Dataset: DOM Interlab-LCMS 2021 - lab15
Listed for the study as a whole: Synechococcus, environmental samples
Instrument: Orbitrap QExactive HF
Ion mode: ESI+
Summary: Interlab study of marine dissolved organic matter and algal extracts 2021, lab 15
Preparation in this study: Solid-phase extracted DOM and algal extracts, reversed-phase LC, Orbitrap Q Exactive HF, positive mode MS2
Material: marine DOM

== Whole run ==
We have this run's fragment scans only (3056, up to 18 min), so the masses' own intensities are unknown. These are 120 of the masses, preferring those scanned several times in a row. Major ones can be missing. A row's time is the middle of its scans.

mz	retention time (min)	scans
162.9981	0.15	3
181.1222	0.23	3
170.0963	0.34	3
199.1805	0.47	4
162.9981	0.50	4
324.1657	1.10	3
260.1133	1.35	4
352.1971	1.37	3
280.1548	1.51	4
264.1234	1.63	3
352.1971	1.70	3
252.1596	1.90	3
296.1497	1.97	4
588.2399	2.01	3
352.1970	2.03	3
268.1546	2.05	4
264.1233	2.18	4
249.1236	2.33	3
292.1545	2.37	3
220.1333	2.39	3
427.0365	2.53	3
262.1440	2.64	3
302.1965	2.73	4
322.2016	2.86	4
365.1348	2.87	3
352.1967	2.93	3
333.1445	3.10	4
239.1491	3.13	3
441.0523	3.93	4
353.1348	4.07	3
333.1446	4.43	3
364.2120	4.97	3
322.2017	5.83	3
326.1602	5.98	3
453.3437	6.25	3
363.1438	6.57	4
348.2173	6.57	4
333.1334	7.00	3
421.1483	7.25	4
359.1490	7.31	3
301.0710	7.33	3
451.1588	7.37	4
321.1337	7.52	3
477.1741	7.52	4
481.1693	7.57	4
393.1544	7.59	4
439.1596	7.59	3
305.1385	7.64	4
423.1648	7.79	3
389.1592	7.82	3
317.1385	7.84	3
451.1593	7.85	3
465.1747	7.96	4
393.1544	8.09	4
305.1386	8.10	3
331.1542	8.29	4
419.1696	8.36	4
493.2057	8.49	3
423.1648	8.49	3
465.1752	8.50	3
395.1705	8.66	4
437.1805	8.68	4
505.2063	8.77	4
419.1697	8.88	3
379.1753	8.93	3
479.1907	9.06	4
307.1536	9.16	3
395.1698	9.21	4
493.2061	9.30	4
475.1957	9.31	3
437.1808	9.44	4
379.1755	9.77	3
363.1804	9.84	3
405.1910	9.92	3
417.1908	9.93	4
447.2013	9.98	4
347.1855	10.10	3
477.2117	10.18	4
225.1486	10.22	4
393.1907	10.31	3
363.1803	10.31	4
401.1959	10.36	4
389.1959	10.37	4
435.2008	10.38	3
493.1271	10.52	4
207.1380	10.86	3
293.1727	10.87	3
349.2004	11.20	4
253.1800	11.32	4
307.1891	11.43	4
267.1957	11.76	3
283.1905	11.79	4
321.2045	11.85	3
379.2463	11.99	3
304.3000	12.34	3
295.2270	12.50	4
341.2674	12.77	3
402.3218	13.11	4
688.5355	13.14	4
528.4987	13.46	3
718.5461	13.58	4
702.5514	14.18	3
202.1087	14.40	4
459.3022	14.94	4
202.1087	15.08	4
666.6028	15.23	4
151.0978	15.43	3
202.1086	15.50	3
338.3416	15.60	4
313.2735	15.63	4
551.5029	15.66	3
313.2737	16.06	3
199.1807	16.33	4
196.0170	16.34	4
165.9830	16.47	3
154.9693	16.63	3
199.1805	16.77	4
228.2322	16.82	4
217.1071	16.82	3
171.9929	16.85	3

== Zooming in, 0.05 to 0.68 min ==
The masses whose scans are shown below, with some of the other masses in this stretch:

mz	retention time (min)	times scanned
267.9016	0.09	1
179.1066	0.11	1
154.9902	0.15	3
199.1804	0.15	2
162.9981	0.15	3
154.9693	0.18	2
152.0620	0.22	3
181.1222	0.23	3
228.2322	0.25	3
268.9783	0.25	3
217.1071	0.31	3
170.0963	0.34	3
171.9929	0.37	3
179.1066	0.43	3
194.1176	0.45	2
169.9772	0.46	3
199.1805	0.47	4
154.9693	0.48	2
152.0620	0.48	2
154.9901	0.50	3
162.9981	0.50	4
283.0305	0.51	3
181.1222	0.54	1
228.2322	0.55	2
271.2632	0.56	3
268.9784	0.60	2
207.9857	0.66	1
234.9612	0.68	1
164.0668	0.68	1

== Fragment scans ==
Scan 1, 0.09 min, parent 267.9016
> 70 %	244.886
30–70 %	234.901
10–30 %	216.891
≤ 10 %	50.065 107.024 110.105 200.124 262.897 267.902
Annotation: Likely inorganic or metal-containing ion.

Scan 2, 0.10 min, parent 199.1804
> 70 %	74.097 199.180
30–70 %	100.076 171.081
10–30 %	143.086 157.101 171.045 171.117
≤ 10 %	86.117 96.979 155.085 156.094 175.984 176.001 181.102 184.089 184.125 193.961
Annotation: Ion C11H23N2O+, likely [M+H]+ of C11H22N2O; structure open.
Peaks: 199.180: C11H23N2O+ precursor; 100.076: C5H10NO+ (loss of C6H13N); 74.097: C4H12N+ (loss of C7H11NO)
Ranked candidates for C11H22N2O [M+H]+: 0.10 3-cyclohexyl-1,1-diethylurea, CCN(CC)C(=O)NC1CCCCC1; 0.90 something else

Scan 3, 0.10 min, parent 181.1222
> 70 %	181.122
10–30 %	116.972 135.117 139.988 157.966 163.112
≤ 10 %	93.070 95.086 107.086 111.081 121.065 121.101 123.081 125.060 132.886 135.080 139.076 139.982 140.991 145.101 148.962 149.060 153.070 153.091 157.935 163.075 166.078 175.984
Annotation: Ion C11H17O2+, likely [M+H]+ of C11H16O2; structure open.

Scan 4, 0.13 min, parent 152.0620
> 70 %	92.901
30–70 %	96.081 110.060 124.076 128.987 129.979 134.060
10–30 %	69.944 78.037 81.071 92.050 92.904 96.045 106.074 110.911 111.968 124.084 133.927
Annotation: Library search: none. No formula scored well.

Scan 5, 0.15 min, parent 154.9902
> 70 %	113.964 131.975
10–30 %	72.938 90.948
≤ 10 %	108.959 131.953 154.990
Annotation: Likely inorganic or metal-containing ion.

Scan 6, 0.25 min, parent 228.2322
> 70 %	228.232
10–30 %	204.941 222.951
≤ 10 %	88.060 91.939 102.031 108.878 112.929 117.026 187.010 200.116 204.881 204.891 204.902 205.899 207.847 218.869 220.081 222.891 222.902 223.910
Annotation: Likely inorganic or metal-containing ion.

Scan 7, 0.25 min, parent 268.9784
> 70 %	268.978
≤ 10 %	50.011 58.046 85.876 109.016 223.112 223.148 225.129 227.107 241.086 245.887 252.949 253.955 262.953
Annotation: Likely inorganic or metal-containing ion. A better scan would help confirm this.

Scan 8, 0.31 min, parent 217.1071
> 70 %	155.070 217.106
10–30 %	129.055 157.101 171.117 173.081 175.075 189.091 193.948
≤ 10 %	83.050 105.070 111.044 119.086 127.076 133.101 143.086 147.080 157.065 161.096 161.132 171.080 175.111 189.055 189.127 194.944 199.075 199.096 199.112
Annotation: Ion C10H17O5+, likely [M+H]+ of C10H16O5; structure open.
Peaks: 217.106: C10H17O5+ precursor; 173.081: C8H13O4+ (loss of C2H4O); 155.070: C8H11O3+ (loss of C2H6O2); 129.055: C6H9O3+ (loss of C4H8O2); 127.076: C7H11O2+ (loss of C3H6O3); 119.086: C9H11+; 111.044: C6H7O2+ (loss of C4H10O3); 105.070: C8H9+; 83.050: C5H7O+ (loss of C5H10O4)

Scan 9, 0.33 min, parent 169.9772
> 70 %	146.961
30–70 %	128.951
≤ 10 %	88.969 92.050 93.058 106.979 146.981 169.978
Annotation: Likely inorganic or metal-containing ion.

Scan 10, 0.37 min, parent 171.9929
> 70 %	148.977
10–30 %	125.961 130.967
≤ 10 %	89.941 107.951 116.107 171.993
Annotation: Likely inorganic or metal-containing ion.

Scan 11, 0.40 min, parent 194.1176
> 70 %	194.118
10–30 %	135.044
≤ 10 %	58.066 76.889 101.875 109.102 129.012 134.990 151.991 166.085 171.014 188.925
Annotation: Ion C11H16NO2+, likely [M]+ of C11H16NO2; structure open.
Peaks: 194.118: C11H16NO2+ precursor; 135.044: C8H7O2+ (loss of C3H9N); 109.102: C8H13+ (loss of C3H3NO2); 58.066: C3H8N+ (loss of C8H8O2)
Ranked candidates for C11H16NO2 [M]+: 0.48 (4-carboxyphenyl)methyl-trimethylazanium, C[N+](C)(C)Cc1ccc(C(=O)O)cc1; 0.03 (3-carboxyphenyl)methyl-trimethylazanium, C[N+](C)(C)Cc1cccc(C(=O)O)c1; 0.49 something else

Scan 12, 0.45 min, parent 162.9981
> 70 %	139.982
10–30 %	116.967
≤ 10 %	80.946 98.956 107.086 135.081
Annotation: Likely inorganic or metal-containing ion.

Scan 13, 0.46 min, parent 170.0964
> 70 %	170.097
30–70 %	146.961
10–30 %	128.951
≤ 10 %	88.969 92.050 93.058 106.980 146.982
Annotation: Tentative composition C12H12N+.

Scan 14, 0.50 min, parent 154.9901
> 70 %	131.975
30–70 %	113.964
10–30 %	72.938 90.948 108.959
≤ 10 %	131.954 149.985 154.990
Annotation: Likely inorganic or metal-containing ion.

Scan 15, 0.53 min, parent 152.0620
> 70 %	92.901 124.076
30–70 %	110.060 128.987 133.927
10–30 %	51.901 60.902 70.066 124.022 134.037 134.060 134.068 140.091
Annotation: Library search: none. No formula scored well.

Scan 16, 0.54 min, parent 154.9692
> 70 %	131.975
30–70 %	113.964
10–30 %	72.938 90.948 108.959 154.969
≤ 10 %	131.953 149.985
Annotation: Likely inorganic or metal-containing ion.

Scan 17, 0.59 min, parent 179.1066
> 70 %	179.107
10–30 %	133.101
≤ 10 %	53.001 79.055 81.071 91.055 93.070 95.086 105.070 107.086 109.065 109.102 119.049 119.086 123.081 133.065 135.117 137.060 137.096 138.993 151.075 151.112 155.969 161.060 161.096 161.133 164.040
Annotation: Ion formula C11H15O2+; adduct and structure open.
Peaks: 179.107: C11H15O2+ precursor; 161.096: C11H13O+ (loss of H2O); 151.112: C10H15O+ (loss of CO); 151.075: C9H11O2+ (loss of C2H4); 137.096: C9H13O+ (loss of C2H2O); 137.060: C8H9O2+ (loss of C3H6); 135.117: C10H15+ (loss of CO2); 133.101: C10H13+ (loss of CH2O2); 133.065: C9H9O+ (loss of C2H6O); 123.081: C8H11O+ (loss of C3H4O); 119.086: C9H11+ (loss of C2H4O2); 119.049: C8H7O+ (loss of C3H8O); 109.102: C8H13+ (loss of C3H2O2); 109.065: C7H9O+ (loss of C4H6O); 107.086: C8H11+ (loss of C3H4O2); 105.070: C8H9+ (loss of C3H6O2); 95.086: C7H11+ (loss of C4H4O2); 93.070: C7H9+ (loss of C4H6O2); 91.055: C7H7+ (loss of C4H8O2); 81.071: C6H9+ (loss of C5H6O2); 79.055: C6H7+ (loss of C5H8O2)

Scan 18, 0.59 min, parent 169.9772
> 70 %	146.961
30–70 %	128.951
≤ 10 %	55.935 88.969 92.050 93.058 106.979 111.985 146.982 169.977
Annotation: Likely inorganic or metal-containing ion.

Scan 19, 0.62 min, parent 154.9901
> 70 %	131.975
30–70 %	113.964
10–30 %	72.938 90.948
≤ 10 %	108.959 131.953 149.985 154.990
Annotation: Likely inorganic or metal-containing ion.

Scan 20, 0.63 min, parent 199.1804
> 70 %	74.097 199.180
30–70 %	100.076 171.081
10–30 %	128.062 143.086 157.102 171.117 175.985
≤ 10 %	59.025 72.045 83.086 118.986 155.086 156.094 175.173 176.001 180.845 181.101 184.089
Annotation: Ion C11H23N2O+, likely [M+H]+ of C11H22N2O; structure open. Class: Organic carbonic acids and derivatives.
Peaks: 199.180: C11H23N2O+ precursor; 100.076: C5H10NO+ (loss of C6H13N); 83.086: C6H11+ (loss of C5H12N2O); 74.097: C4H12N+ (loss of C7H11NO); 72.045: C3H6NO+ (loss of C8H17N)
Ranked candidates for C11H22N2O [M+H]+: 0.10 3-cyclohexyl-1,1-diethylurea, CCN(CC)C(=O)NC1CCCCC1; 0.90 something else

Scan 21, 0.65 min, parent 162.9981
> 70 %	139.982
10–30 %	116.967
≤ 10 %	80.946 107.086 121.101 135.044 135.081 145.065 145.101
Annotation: Likely inorganic or metal-containing ion.

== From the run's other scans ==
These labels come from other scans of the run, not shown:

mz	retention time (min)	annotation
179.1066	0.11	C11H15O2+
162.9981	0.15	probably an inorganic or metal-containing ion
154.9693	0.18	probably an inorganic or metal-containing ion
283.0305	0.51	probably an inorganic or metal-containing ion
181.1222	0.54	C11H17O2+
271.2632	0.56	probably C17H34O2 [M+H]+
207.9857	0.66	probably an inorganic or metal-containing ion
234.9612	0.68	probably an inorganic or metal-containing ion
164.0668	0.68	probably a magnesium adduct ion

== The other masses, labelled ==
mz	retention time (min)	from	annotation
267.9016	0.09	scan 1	probably an inorganic or metal-containing ion
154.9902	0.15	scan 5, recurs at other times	probably an inorganic or metal-containing ion (perhaps background, or a peak's tail)
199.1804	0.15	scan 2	probably C11H22N2O [M+H]+
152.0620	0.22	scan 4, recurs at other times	unknown (perhaps background, or a peak's tail)
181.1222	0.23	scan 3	probably C11H16O2 [M+H]+
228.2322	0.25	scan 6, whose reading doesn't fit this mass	unknown
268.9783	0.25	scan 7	probably an inorganic or metal-containing ion
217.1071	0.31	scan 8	probably C10H16O5 [M+H]+
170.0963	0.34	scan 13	tentatively C12H12N+
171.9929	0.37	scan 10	probably an inorganic or metal-containing ion
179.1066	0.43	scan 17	C11H15O2+
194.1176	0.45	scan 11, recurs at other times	probably C11H16NO2 [M]+ (perhaps background, or a peak's tail)
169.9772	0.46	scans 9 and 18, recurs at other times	probably an inorganic or metal-containing ion (perhaps background, or a peak's tail)
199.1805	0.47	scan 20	probably C11H22N2O [M+H]+
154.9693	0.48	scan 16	probably an inorganic or metal-containing ion
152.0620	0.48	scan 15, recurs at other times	unknown (perhaps background, or a peak's tail)
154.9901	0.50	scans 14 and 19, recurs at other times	probably an inorganic or metal-containing ion (perhaps background, or a peak's tail)
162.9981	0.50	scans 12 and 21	probably an inorganic or metal-containing ion
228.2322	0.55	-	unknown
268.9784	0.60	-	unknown